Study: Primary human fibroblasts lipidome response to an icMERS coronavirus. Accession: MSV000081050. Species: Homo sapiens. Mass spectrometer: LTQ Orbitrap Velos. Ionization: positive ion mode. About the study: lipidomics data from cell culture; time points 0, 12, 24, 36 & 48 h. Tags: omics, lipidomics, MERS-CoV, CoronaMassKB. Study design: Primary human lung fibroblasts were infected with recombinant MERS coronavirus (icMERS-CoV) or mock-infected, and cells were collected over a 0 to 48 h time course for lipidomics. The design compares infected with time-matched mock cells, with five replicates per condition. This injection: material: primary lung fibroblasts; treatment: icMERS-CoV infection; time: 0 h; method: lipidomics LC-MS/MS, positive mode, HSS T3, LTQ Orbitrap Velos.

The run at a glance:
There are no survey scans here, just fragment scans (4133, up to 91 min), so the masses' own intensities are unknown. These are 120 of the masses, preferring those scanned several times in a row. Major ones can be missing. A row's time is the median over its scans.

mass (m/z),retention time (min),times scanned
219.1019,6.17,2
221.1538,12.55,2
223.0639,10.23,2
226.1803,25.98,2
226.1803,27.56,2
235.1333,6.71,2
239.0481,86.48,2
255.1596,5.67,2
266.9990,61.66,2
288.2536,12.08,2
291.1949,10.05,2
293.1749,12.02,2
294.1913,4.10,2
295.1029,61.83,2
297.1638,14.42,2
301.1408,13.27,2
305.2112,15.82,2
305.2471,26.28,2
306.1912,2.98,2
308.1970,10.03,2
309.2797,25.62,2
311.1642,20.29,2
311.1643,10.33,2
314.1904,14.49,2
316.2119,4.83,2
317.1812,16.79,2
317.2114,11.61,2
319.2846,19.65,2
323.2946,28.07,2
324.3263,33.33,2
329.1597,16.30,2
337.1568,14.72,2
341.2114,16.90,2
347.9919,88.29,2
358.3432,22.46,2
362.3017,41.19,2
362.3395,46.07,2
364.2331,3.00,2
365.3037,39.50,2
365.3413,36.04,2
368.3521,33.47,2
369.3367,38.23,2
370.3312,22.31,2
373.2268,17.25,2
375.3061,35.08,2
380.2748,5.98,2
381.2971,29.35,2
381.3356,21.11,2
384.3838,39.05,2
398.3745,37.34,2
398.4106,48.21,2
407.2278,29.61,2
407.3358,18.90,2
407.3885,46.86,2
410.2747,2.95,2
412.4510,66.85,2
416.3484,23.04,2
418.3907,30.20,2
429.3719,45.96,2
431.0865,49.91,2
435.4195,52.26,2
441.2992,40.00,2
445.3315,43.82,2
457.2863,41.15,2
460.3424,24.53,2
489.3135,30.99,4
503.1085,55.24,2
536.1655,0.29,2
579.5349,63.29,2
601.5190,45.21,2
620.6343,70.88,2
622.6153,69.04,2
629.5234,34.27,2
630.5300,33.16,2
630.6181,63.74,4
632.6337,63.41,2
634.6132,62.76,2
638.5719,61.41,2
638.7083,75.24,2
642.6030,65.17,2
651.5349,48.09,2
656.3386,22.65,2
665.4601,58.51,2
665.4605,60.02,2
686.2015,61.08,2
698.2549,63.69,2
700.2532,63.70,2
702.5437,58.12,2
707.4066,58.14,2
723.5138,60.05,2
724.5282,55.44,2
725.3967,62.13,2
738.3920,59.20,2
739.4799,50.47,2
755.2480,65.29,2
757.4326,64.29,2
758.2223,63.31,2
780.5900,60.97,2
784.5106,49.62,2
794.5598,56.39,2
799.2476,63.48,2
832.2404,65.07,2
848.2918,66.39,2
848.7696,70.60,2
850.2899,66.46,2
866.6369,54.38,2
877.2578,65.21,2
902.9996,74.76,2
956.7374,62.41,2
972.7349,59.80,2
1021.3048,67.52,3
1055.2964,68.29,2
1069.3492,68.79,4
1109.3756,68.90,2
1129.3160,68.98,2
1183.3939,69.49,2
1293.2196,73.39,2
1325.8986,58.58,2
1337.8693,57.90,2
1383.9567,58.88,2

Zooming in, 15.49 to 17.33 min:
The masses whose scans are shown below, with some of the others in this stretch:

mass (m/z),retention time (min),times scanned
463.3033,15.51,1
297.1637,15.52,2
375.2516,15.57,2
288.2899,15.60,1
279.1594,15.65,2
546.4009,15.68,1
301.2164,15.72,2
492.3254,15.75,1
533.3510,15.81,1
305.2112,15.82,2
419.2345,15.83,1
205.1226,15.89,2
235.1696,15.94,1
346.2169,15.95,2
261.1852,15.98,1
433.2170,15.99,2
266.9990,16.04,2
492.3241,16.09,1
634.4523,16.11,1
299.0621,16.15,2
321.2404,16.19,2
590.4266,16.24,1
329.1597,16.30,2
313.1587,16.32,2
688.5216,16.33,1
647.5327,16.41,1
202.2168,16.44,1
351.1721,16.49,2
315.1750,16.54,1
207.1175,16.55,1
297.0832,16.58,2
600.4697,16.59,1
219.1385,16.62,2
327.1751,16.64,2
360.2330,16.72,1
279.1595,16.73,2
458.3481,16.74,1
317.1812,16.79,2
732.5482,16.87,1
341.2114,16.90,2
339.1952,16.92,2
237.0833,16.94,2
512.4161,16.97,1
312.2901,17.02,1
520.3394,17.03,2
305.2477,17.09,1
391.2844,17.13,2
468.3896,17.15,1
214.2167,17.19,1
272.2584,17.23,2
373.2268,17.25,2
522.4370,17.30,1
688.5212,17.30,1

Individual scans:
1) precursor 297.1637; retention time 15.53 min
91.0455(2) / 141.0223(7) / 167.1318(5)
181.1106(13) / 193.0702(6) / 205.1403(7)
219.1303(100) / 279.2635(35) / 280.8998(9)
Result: Composition C23H21+; not identified further. A better scan would help confirm this. Much of the strong signal is not assigned to this ion.

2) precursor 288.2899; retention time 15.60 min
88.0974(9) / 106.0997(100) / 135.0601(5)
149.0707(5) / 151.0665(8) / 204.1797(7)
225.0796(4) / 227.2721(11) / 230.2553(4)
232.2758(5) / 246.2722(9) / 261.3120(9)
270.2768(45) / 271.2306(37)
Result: Ion formula probably C17H38NO2+. Much of the strong signal is not assigned to this ion.

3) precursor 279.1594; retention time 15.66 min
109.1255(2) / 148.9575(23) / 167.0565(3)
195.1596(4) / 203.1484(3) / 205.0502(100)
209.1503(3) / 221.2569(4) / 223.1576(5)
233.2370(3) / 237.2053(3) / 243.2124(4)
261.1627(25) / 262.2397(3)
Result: Composition C16H23O4+; not identified further. A better scan would help confirm this. Much of the strong signal is not assigned to this ion.

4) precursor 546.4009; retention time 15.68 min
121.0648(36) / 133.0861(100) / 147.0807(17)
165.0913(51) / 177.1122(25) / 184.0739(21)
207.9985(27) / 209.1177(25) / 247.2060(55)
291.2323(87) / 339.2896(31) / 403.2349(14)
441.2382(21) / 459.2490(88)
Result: C29H56NO8+; most likely C29H52O8 as [M+NH4]+. No structure assigned.
Structure candidates for C29H52O8 [M+NH4]+, most likely first:
CCCCCCCCCc1ccc(OCCOCCOCCOCCOCCOCCOCCO)cc1 19%
CCCCCCC(C)(C)c1ccc(OCCOCCOCCOCCOCCOCCOCCO)cc1 7%
not listed 74%
Annotated peaks:
339.2896 C21H39O3+
291.2323 C19H31O2+
247.2060 C17H27O+
209.1177 C12H17O3+
165.0913 C10H13O2+
147.0807 C10H11O+
121.0648 C8H9O+

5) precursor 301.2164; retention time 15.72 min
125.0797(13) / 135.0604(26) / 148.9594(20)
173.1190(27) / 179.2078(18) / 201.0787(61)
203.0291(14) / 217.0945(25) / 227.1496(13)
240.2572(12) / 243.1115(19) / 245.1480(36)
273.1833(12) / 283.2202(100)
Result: Composition C20H29O2+; not identified further. A better scan would help confirm this. Much of the strong signal is not assigned to this ion.

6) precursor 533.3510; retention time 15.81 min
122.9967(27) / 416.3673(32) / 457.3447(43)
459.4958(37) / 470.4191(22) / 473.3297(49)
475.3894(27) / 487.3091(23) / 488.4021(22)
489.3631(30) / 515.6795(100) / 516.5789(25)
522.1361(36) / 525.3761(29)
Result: Mass differences fit CO2 to 489.3631, C2H6O to 487.3091, C2H4O2 to 473.3297.

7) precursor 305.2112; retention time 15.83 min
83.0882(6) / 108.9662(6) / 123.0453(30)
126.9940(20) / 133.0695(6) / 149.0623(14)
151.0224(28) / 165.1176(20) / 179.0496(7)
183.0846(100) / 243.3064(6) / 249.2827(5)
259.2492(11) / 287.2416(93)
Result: Composition C19H29O3+; not identified further. A better scan would help confirm this. Much of the strong signal is not assigned to this ion.

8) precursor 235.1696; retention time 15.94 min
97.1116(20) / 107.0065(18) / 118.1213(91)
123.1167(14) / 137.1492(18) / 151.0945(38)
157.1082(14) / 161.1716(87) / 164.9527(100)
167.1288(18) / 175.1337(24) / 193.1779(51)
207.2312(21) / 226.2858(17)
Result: Composition C15H23O2+; not identified further. A better scan would help confirm this. Much of the strong signal is not assigned to this ion.

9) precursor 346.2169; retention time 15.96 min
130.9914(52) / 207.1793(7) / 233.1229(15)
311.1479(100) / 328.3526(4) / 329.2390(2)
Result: Ion formula probably C24H28NO+. A better scan would help confirm this. Much of the strong signal is not assigned to this ion.

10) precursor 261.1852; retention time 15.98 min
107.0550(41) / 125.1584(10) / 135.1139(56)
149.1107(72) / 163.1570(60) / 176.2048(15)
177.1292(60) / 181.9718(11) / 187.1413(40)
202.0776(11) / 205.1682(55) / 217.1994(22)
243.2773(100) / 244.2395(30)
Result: Composition C17H25O2+; not identified further. A better scan would help confirm this. Much of the strong signal is not assigned to this ion.

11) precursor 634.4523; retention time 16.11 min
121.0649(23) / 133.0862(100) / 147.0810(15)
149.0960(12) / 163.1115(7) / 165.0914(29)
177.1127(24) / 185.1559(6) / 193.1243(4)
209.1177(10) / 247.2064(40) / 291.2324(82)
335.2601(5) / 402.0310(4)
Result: [M+NH4]+ of C33H60O10; best candidate, uncertain: Nonoxynol-9, CCCCCCCCCc1ccc(OCCOCCOCCOCCOCCOCCOCCOCCOCCO)cc1. Likely class: Phenol ethers.
Structure candidates for C33H60O10 [M+NH4]+, most likely first:
Nonoxynol-9, CCCCCCCCCc1ccc(OCCOCCOCCOCCOCCOCCOCCOCCOCCO)cc1 65%
CCC(C)CC(C)(CC)c1ccc(OCCOCCOCCOCCOCCOCCOCCOCCOCCO)cc1 6%
CCC(C)CCC(CC)c1ccc(OCCOCCOCCOCCOCCOCCOCCOCCOCCO)cc1 5%
CCCCCCC(C)(C)c1ccc(OCCOCCOCCOCCOCCOCCOCCOCCOCCO)cc1 4%
not listed 20%
Annotated peaks:
291.2324 C19H31O2+
247.2064 C17H27O+
209.1177 C12H17O3+
177.1127 C8H17O4+
165.0914 C10H13O2+
163.1115 C11H15O+
149.0960 C10H13O+
147.0810 C10H11O+
133.0862 C6H13O3+
121.0649 C8H9O+

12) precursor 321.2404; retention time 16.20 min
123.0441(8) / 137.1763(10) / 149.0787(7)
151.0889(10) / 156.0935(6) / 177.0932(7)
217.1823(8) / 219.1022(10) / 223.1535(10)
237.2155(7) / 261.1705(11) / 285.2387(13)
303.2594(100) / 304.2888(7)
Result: Ion formula probably C20H33O3+. A better scan would help confirm this. Much of the strong signal is not assigned to this ion.

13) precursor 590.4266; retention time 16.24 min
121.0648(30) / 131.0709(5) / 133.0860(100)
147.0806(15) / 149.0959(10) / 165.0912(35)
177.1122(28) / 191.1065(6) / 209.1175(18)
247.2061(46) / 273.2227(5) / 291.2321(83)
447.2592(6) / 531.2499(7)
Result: Tentatively CCCCCCCCCc1ccc(OCCOCCOCCOCCOCCOCCOCCOCCO)cc1 or a related isomer (C31H56O9, [M+NH4]+). Likely class: Phenol ethers.
Structure candidates for C31H56O9 [M+NH4]+, most likely first:
CCCCCCCCCc1ccc(OCCOCCOCCOCCOCCOCCOCCOCCO)cc1 36%
CCCCCCC(C)(C)c1ccc(OCCOCCOCCOCCOCCOCCOCCOCCO)cc1 8%
CCCCC(CCCC)c1ccc(OCCOCCOCCOCCOCCOCCOCCOCCO)cc1 4%
CCC(C)CCC(CC)c1ccc(OCCOCCOCCOCCOCCOCCOCCOCCO)cc1 4%
not listed 48%
Annotated peaks:
447.2592 C22H39O9+
291.2321 C19H31O2+
273.2227 C19H29O+
247.2061 C17H27O+
209.1175 C12H17O3+
191.1065 C12H15O2+
165.0912 C10H13O2+
149.0959 C10H13O+
147.0806 C10H11O+
131.0709 C6H11O3+
121.0648 C8H9O+

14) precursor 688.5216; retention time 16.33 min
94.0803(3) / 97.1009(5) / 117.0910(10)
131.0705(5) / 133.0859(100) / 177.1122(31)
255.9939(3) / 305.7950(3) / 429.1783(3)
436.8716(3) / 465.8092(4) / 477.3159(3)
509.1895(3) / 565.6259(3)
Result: Tentatively CCCCCCCCCCCCOCCOCCOCCOCCOCCOCCOCCOCCOCCOCCOCCO or a related isomer (C34H70O12, [M+NH4]+). Likely class: Organooxygen compounds.
Annotated peaks:
177.1122 C8H17O4+
133.0859 C6H13O3+
131.0705 C6H11O3+
117.0910 C6H13O2+
97.1009 C7H13+

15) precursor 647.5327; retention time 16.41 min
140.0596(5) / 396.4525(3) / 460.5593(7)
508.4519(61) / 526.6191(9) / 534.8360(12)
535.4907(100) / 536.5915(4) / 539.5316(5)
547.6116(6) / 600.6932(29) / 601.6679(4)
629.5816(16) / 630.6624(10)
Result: Reads as inorganic or metal-containing ion. A better scan would help confirm this.

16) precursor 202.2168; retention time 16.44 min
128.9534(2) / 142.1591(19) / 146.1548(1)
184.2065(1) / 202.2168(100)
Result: C12H28NO+; most likely C12H27NO as [M+H]+. No structure assigned.
Annotated peaks:
202.2168 C12H28NO+ precursor
184.2065 C12H26N+
142.1591 C9H20N+

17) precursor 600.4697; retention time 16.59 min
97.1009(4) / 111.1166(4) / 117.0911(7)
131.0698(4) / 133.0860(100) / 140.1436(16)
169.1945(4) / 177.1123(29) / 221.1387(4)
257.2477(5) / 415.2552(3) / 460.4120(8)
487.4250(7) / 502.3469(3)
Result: Tentatively Polidocanol, CCCCCCCCCCCCOCCOCCOCCOCCOCCOCCOCCOCCOCCO or a related isomer (C30H62O10, [M+NH4]+). Likely class: Organooxygen compounds.
Annotated peaks:
257.2477 C16H33O2+
177.1123 C8H17O4+
169.1945 C12H25+
133.0860 C6H13O3+
117.0911 C6H13O2+

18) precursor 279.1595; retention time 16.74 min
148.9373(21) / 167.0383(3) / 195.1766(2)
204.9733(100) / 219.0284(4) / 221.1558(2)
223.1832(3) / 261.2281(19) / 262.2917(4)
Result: Composition C16H23O4+; not identified further. A better scan would help confirm this. Much of the strong signal is not assigned to this ion.

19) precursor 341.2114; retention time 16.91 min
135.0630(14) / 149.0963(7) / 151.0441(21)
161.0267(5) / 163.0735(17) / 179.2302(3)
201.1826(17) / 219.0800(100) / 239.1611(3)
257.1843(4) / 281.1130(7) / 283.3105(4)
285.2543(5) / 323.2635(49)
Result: Composition C22H29O3+; not identified further. A better scan would help confirm this. Much of the strong signal is not assigned to this ion.

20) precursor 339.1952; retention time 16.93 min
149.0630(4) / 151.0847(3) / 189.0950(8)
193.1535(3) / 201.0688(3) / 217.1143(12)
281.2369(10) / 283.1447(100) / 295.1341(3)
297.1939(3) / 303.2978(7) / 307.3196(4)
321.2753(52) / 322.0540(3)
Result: Composition C22H27O3+; not identified further. A better scan would help confirm this. Much of the strong signal is not assigned to this ion.

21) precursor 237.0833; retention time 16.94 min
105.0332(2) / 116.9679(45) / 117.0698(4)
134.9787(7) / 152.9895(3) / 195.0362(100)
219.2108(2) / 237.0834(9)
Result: Reads as inorganic or metal-containing ion.

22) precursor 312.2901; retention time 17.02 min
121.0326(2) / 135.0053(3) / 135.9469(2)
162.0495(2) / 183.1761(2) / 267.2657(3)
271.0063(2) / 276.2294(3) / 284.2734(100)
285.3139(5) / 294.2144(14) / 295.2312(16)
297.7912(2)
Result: Ion formula probably C19H38NO2+.

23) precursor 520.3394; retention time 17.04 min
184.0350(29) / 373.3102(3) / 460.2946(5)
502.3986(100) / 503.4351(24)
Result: Composition C26H51NO7P+; not identified further. A better scan would help confirm this. Much of the strong signal is not assigned to this ion.

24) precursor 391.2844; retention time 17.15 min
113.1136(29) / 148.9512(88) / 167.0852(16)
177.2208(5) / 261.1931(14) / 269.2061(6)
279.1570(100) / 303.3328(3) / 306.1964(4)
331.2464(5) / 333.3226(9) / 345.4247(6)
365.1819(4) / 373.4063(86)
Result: Ion formula probably C24H39O4+. Much of the strong signal is not assigned to this ion.

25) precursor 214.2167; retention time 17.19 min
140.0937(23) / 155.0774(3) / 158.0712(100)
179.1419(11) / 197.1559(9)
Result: Ion formula probably C13H28NO+. Much of the strong signal is not assigned to this ion.

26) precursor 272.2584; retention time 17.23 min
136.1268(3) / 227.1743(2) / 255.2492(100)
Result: Ion formula probably C16H34NO2+. Much of the strong signal is not assigned to this ion.

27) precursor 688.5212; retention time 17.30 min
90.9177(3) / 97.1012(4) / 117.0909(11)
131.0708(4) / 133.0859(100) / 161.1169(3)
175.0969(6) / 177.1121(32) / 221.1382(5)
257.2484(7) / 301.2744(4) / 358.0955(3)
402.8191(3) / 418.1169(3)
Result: Tentatively CCCCCCCCCCCCOCCOCCOCCOCCOCCOCCOCCOCCOCCOCCOCCO or a related isomer (C34H70O12, [M+NH4]+). Likely class: Organooxygen compounds.
Annotated peaks:
301.2744 C18H37O3+
257.2484 C16H33O2+
221.1382 C10H21O5+
177.1121 C8H17O4+
175.0969 C8H15O4+
133.0859 C6H13O3+
117.0909 C6H13O2+
97.1012 C7H13+

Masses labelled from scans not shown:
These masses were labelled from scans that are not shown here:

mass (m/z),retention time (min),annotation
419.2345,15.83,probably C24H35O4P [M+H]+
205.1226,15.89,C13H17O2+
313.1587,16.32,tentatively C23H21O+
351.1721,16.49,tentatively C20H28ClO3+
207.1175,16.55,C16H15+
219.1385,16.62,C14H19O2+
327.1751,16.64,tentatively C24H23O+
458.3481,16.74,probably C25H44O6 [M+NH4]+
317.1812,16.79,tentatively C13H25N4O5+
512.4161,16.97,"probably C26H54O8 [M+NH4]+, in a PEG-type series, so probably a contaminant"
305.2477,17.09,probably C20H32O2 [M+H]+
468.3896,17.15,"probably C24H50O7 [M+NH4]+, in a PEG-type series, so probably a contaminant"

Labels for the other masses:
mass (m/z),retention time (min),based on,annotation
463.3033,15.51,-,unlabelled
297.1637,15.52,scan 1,probably C23H21+ (the spectrum may be mixed)
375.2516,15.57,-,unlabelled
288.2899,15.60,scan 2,tentatively C17H38NO2+ (the spectrum may be mixed)
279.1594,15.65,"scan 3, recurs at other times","probably C16H23O4+ (the spectrum may be mixed) (perhaps background, or a peak's tail)"
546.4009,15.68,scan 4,probably C29H52O8 [M+NH4]+
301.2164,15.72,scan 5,probably C20H29O2+ (the spectrum may be mixed)
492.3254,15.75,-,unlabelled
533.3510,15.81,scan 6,unlabelled
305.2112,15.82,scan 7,probably C19H29O3+ (the spectrum may be mixed)
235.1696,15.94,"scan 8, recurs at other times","probably C15H23O2+ (the spectrum may be mixed) (perhaps background, or a peak's tail)"
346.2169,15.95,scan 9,tentatively C24H28NO+ (the spectrum may be mixed)
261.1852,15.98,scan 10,probably C17H25O2+ (the spectrum may be mixed)
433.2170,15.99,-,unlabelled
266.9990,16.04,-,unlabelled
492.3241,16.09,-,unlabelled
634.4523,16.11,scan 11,"tentatively Nonoxynol-9, C33H60O10 [M+NH4]+, usually a lab contaminant"
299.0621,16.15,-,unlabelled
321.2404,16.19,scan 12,tentatively C20H33O3+ (the spectrum may be mixed)
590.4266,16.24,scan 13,"tentatively CCCCCCCCCc1ccc(OCCOCCOCCOCCOCCOCCOCCOCCO)cc1 or an isomer, C31H56O9 [M+NH4]+, usually a lab contaminant"
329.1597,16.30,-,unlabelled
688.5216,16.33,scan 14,"tentatively CCCCCCCCCCCCOCCOCCOCCOCCOCCOCCOCCOCCOCCOCCOCCO or an isomer, C34H70O12 [M+NH4]+, usually a lab contaminant"
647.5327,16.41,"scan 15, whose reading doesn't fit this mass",unlabelled
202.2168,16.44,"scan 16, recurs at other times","probably C12H27NO [M+H]+ (perhaps background, or a peak's tail)"
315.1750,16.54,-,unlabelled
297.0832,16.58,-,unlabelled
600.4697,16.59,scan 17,"tentatively Polidocanol or an isomer, C30H62O10 [M+NH4]+, usually a lab contaminant"
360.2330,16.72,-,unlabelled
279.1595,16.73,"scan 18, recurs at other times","probably C16H23O4+ (the spectrum may be mixed) (perhaps background, or a peak's tail)"
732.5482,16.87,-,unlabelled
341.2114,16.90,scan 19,probably C22H29O3+ (the spectrum may be mixed)
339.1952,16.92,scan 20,probably C22H27O3+ (the spectrum may be mixed)
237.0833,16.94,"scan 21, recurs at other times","probably an inorganic or metal-containing ion (perhaps background, or a peak's tail)"
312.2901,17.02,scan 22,tentatively C19H38NO2+
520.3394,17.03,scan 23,probably C26H51NO7P+ (the spectrum may be mixed)
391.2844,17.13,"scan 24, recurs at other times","tentatively C24H39O4+ (the spectrum may be mixed) (perhaps background, or a peak's tail)"
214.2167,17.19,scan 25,tentatively C13H28NO+ (the spectrum may be mixed)
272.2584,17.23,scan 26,tentatively C16H34NO2+ (the spectrum may be mixed)
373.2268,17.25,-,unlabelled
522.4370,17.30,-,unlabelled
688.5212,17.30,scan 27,"tentatively CCCCCCCCCCCCOCCOCCOCCOCCOCCOCCOCCOCCOCCOCCOCCO or an isomer, C34H70O12 [M+NH4]+, usually a lab contaminant"